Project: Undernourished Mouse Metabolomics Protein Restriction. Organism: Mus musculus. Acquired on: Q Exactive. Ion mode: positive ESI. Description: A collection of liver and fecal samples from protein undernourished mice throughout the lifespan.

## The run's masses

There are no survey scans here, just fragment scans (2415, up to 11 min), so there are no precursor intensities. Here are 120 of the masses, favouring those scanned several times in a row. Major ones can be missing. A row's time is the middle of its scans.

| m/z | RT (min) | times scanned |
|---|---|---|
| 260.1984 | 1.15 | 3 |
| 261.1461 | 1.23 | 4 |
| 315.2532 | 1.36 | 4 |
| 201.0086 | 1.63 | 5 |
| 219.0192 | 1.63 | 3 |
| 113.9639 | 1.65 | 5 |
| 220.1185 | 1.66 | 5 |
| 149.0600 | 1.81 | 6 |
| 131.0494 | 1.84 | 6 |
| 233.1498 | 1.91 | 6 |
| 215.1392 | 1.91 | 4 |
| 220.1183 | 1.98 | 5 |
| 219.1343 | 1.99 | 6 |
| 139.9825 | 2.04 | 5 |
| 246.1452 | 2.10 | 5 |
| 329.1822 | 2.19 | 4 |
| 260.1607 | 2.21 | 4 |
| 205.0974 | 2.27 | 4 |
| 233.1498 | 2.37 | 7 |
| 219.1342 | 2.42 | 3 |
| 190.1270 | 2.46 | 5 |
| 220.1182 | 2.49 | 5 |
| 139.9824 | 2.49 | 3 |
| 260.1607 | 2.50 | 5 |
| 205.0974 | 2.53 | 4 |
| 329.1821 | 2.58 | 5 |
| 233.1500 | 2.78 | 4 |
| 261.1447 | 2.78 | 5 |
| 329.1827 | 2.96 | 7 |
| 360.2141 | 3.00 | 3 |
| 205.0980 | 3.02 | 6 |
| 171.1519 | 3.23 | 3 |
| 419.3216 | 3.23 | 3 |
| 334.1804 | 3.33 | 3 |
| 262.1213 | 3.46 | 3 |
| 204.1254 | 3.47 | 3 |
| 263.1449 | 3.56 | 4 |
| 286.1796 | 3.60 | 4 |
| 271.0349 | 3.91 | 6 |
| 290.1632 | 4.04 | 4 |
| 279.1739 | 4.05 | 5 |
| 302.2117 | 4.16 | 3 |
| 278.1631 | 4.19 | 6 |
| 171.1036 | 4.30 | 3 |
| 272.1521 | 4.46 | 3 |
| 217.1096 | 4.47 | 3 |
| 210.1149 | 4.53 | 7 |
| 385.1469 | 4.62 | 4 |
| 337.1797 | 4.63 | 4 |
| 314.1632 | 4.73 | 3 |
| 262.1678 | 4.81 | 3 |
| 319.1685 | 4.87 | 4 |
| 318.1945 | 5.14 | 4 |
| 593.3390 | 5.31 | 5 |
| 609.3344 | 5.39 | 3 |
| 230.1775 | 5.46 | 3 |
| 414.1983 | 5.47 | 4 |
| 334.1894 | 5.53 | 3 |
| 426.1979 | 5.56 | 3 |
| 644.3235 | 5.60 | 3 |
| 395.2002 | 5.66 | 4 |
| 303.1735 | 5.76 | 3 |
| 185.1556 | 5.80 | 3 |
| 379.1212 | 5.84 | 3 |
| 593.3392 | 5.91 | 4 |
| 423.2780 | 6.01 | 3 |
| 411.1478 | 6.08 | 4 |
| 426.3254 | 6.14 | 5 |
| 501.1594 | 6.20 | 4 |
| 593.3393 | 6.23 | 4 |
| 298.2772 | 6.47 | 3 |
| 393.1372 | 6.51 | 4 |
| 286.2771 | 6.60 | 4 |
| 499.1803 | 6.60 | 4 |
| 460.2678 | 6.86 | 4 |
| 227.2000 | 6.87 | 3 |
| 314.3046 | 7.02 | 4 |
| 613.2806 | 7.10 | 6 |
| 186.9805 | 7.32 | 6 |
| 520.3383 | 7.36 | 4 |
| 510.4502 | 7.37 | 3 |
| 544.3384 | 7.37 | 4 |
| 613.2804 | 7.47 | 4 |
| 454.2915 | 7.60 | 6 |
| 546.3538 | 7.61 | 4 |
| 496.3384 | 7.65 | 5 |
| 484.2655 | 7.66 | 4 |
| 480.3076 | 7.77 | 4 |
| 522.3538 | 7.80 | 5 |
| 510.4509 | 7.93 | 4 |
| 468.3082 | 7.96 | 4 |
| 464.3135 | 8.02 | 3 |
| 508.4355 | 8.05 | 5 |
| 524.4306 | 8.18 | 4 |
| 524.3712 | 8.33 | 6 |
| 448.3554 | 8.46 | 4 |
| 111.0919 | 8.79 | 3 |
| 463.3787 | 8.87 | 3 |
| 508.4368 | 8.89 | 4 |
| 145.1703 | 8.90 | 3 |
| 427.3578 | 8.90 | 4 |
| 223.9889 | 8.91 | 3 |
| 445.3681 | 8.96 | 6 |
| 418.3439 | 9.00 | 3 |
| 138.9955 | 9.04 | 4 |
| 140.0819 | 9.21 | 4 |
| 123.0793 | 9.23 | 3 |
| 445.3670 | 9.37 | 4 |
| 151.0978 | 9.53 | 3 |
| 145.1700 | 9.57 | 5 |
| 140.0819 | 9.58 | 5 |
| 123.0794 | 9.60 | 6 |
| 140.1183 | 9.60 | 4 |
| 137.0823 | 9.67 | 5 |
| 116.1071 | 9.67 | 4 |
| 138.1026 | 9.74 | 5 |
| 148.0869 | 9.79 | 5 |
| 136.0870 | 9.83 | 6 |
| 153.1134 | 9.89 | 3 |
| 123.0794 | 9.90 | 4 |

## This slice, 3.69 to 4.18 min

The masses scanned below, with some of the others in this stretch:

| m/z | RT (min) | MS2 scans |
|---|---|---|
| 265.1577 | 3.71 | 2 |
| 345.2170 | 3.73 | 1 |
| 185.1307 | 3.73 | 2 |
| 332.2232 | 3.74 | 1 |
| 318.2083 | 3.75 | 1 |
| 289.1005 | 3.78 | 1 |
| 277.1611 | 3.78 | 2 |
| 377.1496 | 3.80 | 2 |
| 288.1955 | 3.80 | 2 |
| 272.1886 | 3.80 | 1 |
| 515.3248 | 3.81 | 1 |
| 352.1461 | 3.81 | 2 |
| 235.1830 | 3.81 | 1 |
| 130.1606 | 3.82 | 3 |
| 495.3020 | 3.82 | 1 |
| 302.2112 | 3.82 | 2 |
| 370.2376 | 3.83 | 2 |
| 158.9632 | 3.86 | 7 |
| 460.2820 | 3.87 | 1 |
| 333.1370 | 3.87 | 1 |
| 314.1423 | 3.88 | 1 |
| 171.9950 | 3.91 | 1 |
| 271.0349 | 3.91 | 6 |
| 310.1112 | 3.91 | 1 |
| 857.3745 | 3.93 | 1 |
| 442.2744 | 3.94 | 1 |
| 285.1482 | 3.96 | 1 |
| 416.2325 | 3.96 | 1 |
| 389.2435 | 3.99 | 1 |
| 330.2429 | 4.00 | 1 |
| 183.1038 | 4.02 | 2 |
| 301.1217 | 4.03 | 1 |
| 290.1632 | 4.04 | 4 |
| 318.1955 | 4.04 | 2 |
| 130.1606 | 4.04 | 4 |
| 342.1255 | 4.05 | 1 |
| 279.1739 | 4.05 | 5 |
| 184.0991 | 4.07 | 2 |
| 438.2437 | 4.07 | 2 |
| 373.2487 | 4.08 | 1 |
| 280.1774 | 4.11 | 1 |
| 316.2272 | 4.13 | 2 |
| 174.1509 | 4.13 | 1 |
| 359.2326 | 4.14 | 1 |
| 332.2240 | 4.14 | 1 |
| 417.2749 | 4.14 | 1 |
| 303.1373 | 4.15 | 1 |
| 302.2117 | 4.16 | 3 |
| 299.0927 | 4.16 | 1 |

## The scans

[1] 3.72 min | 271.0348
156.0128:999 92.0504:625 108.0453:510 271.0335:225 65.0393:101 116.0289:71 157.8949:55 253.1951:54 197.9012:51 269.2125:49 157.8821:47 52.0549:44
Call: [M+H]+ of C9H10N4O2S2; best candidate, uncertain: sulfamethizole, Cc1nnc(NS(=O)(=O)c2ccc(N)cc2)s1. Confidence 0.69.
Peaks:
- 65.0393 = C5H5+
- 92.0504 = C6H6N+
- 108.0453 = C6H6NO+
- 271.0335 = precursor
Possible structures for C9H10N4O2S2 [M+H]+ (probability):
- 69% sulfamethizole, Cc1nnc(NS(=O)(=O)c2ccc(N)cc2)s1
- 31% other

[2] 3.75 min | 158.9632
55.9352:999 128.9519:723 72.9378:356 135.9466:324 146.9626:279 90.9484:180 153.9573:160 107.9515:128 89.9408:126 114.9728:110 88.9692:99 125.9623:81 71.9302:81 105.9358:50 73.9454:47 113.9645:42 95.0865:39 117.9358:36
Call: Likely salt cluster ion. Confidence 0.80.

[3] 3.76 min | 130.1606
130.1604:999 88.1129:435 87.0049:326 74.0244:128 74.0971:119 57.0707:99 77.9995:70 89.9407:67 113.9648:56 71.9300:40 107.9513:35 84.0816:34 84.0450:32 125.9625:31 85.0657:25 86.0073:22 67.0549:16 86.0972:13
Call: Ion formula probably C8H20N+. A better scan would help confirm this. Confidence 0.74.
Peaks:
- 57.0707 = C4H9+ loss of C4H11N
- 74.0971 = C4H12N+ loss of C4H8
- 88.1129 = C5H14N+ loss of C3H6
- 130.1604 = precursor

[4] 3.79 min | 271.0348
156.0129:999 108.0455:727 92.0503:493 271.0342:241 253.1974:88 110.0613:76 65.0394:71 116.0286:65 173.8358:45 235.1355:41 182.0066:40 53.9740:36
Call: [M+H]+ of C9H10N4O2S2; best candidate, uncertain: sulfamethizole, Cc1nnc(NS(=O)(=O)c2ccc(N)cc2)s1. Confidence 0.70.
Peaks:
- 65.0394 = C5H5+
- 92.0503 = C6H6N+
- 108.0455 = C6H6NO+
- 110.0613 = C6H8NO+
- 116.0286 = C3H6N3S+
- 271.0342 = precursor
Possible structures for C9H10N4O2S2 [M+H]+ (probability):
- 70% sulfamethizole, Cc1nnc(NS(=O)(=O)c2ccc(N)cc2)s1
- 30% other

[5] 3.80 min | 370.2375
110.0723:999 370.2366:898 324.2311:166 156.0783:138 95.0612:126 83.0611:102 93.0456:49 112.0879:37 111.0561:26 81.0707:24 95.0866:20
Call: Ion formula probably C18H32N3O5+. A better scan would help confirm this. Confidence 0.76.
Peaks:
- 83.0611 = C4H7N2+
- 93.0456 = C5H5N2+
- 95.0612 = C5H7N2+
- 110.0723 = C5H8N3+
- 324.2311 = C17H30N3O3+ loss of CH2O2
- 370.2366 = precursor

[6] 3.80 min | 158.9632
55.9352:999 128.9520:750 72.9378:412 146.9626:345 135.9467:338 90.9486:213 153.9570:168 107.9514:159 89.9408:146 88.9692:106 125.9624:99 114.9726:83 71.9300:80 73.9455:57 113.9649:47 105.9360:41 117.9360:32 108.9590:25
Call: Likely salt cluster ion. Confidence 0.80.

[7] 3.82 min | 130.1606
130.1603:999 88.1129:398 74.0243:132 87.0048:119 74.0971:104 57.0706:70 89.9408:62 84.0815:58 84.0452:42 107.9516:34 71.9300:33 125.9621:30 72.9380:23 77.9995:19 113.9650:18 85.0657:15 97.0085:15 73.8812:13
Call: Ion formula probably C8H20N+. A better scan would help confirm this. Confidence 0.73.
Peaks:
- 57.0706 = C4H9+ loss of C4H11N
- 74.0971 = C4H12N+ loss of C4H8
- 88.1129 = C5H14N+ loss of C3H6
- 130.1603 = precursor

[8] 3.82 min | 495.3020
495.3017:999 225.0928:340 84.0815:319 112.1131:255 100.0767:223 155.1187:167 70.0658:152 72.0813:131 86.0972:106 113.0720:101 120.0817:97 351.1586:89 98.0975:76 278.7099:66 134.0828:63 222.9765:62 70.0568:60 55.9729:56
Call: Likely formula C28H38N4O4 ([M+H]+, ion C28H39N4O4+). A better scan would help confirm this. Confidence 0.78.
Peaks:
- 70.0658 = C4H8N+
- 72.0813 = C4H10N+
- 84.0815 = C5H10N+
- 86.0972 = C5H12N+
- 98.0975 = C6H12N+
- 100.0767 = C5H10NO+
- 112.1131 = C7H14N+
- 113.0720 = C5H9N2O+
- 120.0817 = C8H10N+
- 134.0828 = C5H12NO3+
- 155.1187 = C8H15N2O+
- 225.0928 = C15H13O2+
- 351.1586 = C22H23O4+
- 495.3017 = precursor

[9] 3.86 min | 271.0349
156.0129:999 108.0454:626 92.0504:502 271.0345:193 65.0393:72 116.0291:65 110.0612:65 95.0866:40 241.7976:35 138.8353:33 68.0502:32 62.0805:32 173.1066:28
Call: [M+H]+ of C9H10N4O2S2; best candidate, uncertain: sulfamethizole, Cc1nnc(NS(=O)(=O)c2ccc(N)cc2)s1. Confidence 0.70.
Peaks:
- 65.0393 = C5H5+
- 92.0504 = C6H6N+
- 95.0866 = C7H11+
- 108.0454 = C6H6NO+
- 110.0612 = C6H8NO+
- 271.0345 = precursor
Possible structures for C9H10N4O2S2 [M+H]+ (probability):
- 70% sulfamethizole, Cc1nnc(NS(=O)(=O)c2ccc(N)cc2)s1
- 30% other

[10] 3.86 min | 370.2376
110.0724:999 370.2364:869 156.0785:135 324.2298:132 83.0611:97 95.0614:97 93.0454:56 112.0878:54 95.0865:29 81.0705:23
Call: Ion formula probably C18H32N3O5+. A better scan would help confirm this. Confidence 0.56.
Peaks:
- 83.0611 = C4H7N2+
- 93.0454 = C5H5N2+
- 95.0614 = C5H7N2+
- 110.0724 = C5H8N3+
- 112.0878 = C5H10N3+
- 324.2298 = C17H30N3O3+ loss of CH2O2
- 370.2364 = precursor

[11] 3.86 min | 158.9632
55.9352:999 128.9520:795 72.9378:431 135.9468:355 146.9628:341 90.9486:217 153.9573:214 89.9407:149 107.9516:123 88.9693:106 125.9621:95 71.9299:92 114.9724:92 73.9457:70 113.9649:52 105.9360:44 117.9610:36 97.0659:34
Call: Likely salt cluster ion. Confidence 0.80.

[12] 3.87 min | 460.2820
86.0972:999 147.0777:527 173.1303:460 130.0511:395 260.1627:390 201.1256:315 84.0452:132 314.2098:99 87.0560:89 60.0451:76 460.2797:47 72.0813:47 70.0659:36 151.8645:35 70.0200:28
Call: Likely formula C20H37N5O7 ([M+H]+, ion C20H38N5O7+). Confidence 0.84.
Peaks:
- 60.0451 = C2H6NO+
- 72.0813 = C4H10N+
- 84.0452 = C4H6NO+
- 86.0972 = C5H12N+
- 87.0560 = C3H7N2O+
- 130.0511 = C5H8NO3+
- 147.0777 = C5H11N2O3+
- 173.1303 = C8H17N2O2+
- 260.1627 = C11H22N3O4+
- 460.2797 = precursor

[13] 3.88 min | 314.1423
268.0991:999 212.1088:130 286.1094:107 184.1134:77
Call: [M+H]+ of C18H19NO4; best candidate, uncertain: Coumarin 314, CCOC(=O)c1cc2cc3c4c(c2oc1=O)CCCN4CCC3. A better scan would help confirm this. Confidence 0.60.
Peaks:
- 184.1134 = C13H14N+
- 212.1088 = C14H14NO+
- 268.0991 = C16H14NO3+ loss of C2H6O
- 286.1094 = C16H16NO4+ loss of C2H4
Possible structures for C18H19NO4 [M+H]+ (probability):
- 60% Coumarin 314, CCOC(=O)c1cc2cc3c4c(c2oc1=O)CCCN4CCC3
- 40% other

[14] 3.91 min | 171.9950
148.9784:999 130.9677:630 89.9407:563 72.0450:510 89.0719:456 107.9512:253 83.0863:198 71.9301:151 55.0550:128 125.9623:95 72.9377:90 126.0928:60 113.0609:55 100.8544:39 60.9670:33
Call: Likely inorganic or metal-containing ion. Confidence 0.80.

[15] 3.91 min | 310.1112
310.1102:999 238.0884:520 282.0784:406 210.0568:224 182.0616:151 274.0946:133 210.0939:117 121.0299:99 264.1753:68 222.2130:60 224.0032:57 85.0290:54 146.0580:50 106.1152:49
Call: Ion formula probably C15H20NO4S+. Confidence 0.63.
Peaks:
- 85.0290 = C4H5O2+
- 210.0939 = C11H16NOS+
- 224.0032 = C9H6NO4S+ loss of C6H14
- 282.0784 = C13H16NO4S+ loss of C2H4
- 310.1102 = precursor

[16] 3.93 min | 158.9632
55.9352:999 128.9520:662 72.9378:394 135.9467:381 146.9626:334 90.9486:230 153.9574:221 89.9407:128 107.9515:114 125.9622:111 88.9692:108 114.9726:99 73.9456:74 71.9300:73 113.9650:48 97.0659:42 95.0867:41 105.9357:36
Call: Likely salt cluster ion. Confidence 0.80.

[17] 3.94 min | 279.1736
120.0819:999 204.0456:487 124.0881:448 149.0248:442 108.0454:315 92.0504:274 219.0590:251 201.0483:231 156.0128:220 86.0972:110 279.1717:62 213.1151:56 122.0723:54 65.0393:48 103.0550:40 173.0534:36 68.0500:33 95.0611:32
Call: Ion formula probably C15H23N2O3+. A better scan would help confirm this. Confidence 0.69.
Peaks:
- 65.0393 = C5H5+
- 86.0972 = C5H12N+
- 92.0504 = C6H6N+
- 108.0454 = C6H6NO+
- 120.0819 = C8H10N+
- 149.0248 = C8H5O3+
- 279.1717 = precursor
Possible structures for C15H22N2O3 [M+H]+ (probability):
- 33% H-Leu-Phe-OH, CC(C)CC(N)C(=O)NC(Cc1ccccc1)C(=O)O
- 4% H-Ile-Phe, CCC(C)C(N)C(=O)NC(Cc1ccccc1)C(=O)O
- 63% other

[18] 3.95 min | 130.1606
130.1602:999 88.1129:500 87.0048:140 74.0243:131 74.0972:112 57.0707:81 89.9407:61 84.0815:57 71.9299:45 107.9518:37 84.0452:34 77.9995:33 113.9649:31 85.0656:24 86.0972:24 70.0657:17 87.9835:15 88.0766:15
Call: Ion formula probably C8H20N+. A better scan would help confirm this. Confidence 0.73.
Peaks:
- 57.0707 = C4H9+ loss of C4H11N
- 74.0972 = C4H12N+ loss of C4H8
- 86.0972 = C5H12N+ loss of C3H8
- 88.1129 = C5H14N+ loss of C3H6
- 130.1602 = precursor

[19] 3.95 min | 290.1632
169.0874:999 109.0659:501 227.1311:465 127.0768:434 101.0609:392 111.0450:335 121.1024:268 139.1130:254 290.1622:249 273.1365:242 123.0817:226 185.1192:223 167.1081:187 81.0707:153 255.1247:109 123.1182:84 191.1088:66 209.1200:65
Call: Ion formula probably C13H24NO6+. A better scan would help confirm this. Confidence 0.59.
Peaks:
- 81.0707 = C6H9+
- 101.0609 = C5H9O2+
- 109.0659 = C7H9O+
- 111.0450 = C6H7O2+
- 121.1024 = C9H13+
- 123.0817 = C8H11O+
- 123.1182 = C9H15+
- 127.0768 = C7H11O2+
- 139.1130 = C9H15O+
- 167.1081 = C10H15O2+
- 169.0874 = C9H13O3+
- 185.1192 = C10H17O3+
- 191.1088 = C12H15O2+
- 255.1247 = C13H19O5+ loss of H2O + NH3
- 273.1365 = C13H21O6+ loss of NH3
- 290.1622 = precursor

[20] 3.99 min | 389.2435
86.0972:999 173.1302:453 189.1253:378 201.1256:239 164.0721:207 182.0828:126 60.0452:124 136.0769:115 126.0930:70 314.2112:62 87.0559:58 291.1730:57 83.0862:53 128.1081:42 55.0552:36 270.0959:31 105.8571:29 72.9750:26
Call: Likely formula C17H32N4O6 ([M+H]+, ion C17H33N4O6+). A better scan would help confirm this. Confidence 0.76.
Peaks:
- 60.0452 = C2H6NO+
- 83.0862 = C6H11+
- 86.0972 = C5H12N+
- 87.0559 = C3H7N2O+
- 126.0930 = C7H12NO+
- 128.1081 = C7H14NO+
- 136.0769 = C8H10NO+
- 164.0721 = C9H10NO2+
- 173.1302 = C8H17N2O2+
- 182.0828 = C9H12NO3+
- 291.1730 = C16H23N2O3+

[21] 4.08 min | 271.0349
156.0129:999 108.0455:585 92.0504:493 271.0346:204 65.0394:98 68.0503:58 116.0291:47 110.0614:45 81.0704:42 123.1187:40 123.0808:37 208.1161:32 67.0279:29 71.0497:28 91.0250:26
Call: [M+H]+ of C9H10N4O2S2; best candidate, uncertain: sulfamethizole, Cc1nnc(NS(=O)(=O)c2ccc(N)cc2)s1. Confidence 0.69.
Peaks:
- 65.0394 = C5H5+
- 68.0503 = C4H6N+
- 81.0704 = C6H9+
- 92.0504 = C6H6N+
- 108.0455 = C6H6NO+
- 110.0614 = C6H8NO+
- 271.0346 = precursor
Possible structures for C9H10N4O2S2 [M+H]+ (probability):
- 69% sulfamethizole, Cc1nnc(NS(=O)(=O)c2ccc(N)cc2)s1
- 31% other

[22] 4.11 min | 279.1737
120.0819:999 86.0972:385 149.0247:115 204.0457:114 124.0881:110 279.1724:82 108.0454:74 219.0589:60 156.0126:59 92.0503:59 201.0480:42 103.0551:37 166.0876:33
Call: Ion formula probably C15H23N2O3+. A better scan would help confirm this. Confidence 0.53.
Peaks:
- 86.0972 = C5H12N+
- 92.0503 = C6H6N+
- 108.0454 = C6H6NO+
- 120.0819 = C8H10N+
- 149.0247 = C8H5O3+
- 279.1724 = precursor
Possible structures for C15H22N2O3 [M+H]+ (probability):
- 16% H-Ile-Phe, CCC(C)C(N)C(=O)NC(Cc1ccccc1)C(=O)O
- 10% H-Leu-Phe-OH, CC(C)CC(N)C(=O)NC(Cc1ccccc1)C(=O)O
- 74% other

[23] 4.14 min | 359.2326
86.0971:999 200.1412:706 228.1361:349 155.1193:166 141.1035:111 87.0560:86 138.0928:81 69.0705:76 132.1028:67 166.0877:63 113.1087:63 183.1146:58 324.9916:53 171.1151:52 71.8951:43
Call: Ion formula probably C16H31N4O5+. A better scan would help confirm this. Confidence 0.74.
Peaks:
- 69.0705 = C5H9+
- 86.0971 = C5H12N+
- 87.0560 = C3H7N2O+
- 113.1087 = C6H13N2+
- 132.1028 = C6H14NO2+
- 138.0928 = C8H12NO+
- 141.1035 = C7H13N2O+
- 155.1193 = C8H15N2O+
- 166.0877 = C9H12NO2+
- 171.1151 = C13H15+
- 183.1146 = C9H15N2O2+
Possible structures for C16H30N4O5 [M+H]+ (probability):
- 11% Leu-Asn-Ile, CCC(C)C(NC(=O)C(CC(N)=O)NC(=O)C(N)CC(C)C)C(=O)O
- 7% Ile-Asn-Ile, CCC(C)C(N)C(=O)NC(CC(N)=O)C(=O)NC(C(=O)O)C(C)CC
- 4% Ile-Asn-Leu, CCC(C)C(N)C(=O)NC(CC(N)=O)C(=O)NC(CC(C)C)C(=O)O
- 4% Leu-Asn-Leu, CC(C)CC(N)C(=O)NC(CC(N)=O)C(=O)NC(CC(C)C)C(=O)O
- 74% other

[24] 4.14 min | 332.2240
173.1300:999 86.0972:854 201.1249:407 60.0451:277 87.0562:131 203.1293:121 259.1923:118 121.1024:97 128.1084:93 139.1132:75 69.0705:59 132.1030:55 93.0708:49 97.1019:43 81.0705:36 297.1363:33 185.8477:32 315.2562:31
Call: Ion formula probably C20H30NO3+. This spectrum alone may not be enough to confirm it. Some main peaks are unassigned, so the spectrum may be mixed.

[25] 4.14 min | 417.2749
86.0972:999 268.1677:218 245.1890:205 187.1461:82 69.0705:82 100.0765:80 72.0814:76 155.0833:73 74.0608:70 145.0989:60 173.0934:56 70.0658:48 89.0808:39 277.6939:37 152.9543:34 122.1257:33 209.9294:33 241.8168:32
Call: Likely formula C19H36N4O6 ([M+H]+, ion C19H37N4O6+). Confidence 0.87. Likely class: Polypeptides. A better scan would help confirm this.
Peaks:
- 69.0705 = C5H9+
- 70.0658 = C4H8N+
- 72.0814 = C4H10N+
- 74.0608 = C3H8NO+
- 86.0972 = C5H12N+
- 100.0765 = C5H10NO+
- 145.0989 = C6H13N2O2+
- 155.0833 = C7H11N2O2+
- 173.0934 = C7H13N2O3+
- 245.1890 = C17H25O+

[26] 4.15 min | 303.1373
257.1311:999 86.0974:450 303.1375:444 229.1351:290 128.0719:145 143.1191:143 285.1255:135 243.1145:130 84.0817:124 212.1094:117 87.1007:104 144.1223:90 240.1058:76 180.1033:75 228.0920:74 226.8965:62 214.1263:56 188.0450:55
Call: Ion formula probably C16H19N2O4+. A better scan would help confirm this. Confidence 0.66.
Peaks:
- 84.0817 = C5H10N+
- 86.0974 = C5H12N+
- 128.0719 = C6H10NO2+
- 180.1033 = C10H14NO2+
- 212.1094 = C14H14NO+ loss of C2H5NO3
- 229.1351 = C14H17N2O+ loss of C2H2O3
- 243.1145 = C14H15N2O2+ loss of C2H4O2
- 257.1311 = C15H17N2O2+ loss of CH2O2
- 285.1255 = C16H17N2O3+ loss of H2O
- 303.1375 = precursor
Possible structures for C16H18N2O4 [M+H]+ (probability):
- 6% C=CC1=C(C)C(=CC2=C(C)C(CCC(=O)O)C(=O)N2)NC1=O
- 5% CCC1=C(C)C(=O)NC1=CC1=NC(=O)C(CCC(=O)O)=C1C (in silico)
- 89% other

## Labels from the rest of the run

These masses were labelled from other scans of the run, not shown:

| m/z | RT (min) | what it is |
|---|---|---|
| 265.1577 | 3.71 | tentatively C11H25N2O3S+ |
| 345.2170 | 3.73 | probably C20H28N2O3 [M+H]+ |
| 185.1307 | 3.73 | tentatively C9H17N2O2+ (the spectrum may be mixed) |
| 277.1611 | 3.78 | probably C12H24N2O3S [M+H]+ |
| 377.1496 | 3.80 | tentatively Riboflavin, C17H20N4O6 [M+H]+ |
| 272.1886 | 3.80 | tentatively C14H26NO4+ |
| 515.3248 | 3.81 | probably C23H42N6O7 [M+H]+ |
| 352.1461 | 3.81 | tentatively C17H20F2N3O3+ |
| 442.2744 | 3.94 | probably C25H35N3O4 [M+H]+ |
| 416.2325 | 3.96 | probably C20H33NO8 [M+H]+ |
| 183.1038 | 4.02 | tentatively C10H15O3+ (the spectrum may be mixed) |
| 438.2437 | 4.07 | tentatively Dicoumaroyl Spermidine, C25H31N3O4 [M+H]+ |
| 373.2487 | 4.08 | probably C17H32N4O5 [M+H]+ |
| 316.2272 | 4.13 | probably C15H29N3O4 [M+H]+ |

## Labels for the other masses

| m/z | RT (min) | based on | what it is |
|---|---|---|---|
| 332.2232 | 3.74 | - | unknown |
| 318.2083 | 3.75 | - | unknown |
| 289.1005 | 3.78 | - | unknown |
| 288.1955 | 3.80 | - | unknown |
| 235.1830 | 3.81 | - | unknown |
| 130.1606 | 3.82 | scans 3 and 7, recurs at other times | tentatively C8H20N+ (perhaps background, or a peak's tail) |
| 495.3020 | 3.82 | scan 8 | probably C28H38N4O4 [M+H]+ |
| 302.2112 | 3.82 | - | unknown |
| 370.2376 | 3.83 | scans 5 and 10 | tentatively C18H32N3O5+ |
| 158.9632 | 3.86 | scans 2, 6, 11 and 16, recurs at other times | probably a salt cluster ion (perhaps background, or a peak's tail) |
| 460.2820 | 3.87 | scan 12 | probably C20H37N5O7 [M+H]+ |
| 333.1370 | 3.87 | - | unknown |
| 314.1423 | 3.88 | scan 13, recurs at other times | tentatively Coumarin 314, C18H19NO4 [M+H]+, usually a lab contaminant (perhaps background, or a peak's tail) |
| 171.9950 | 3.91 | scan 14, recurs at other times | probably an inorganic or metal-containing ion (perhaps background, or a peak's tail) |
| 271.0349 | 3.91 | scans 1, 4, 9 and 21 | tentatively sulfamethizole, C9H10N4O2S2 [M+H]+, often an added standard |
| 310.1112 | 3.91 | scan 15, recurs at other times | tentatively C15H20NO4S+ (perhaps background, or a peak's tail) |
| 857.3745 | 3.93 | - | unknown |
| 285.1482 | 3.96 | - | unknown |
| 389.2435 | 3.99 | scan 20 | probably C17H32N4O6 [M+H]+ |
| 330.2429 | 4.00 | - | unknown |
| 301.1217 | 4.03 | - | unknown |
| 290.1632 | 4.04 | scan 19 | tentatively C13H24NO6+ |
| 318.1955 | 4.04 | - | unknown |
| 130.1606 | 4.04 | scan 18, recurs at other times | tentatively C8H20N+ (perhaps background, or a peak's tail) |
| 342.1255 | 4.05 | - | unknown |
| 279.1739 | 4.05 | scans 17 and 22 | tentatively C15H23N2O3+ |
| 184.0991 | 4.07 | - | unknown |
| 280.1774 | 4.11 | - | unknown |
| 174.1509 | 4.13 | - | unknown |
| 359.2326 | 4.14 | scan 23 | tentatively C16H31N4O5+ |
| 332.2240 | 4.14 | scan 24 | tentatively C20H30NO3+ (the spectrum may be mixed) |
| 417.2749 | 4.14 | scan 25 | probably C19H36N4O6 [M+H]+ |
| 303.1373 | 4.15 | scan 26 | tentatively C16H19N2O4+ |
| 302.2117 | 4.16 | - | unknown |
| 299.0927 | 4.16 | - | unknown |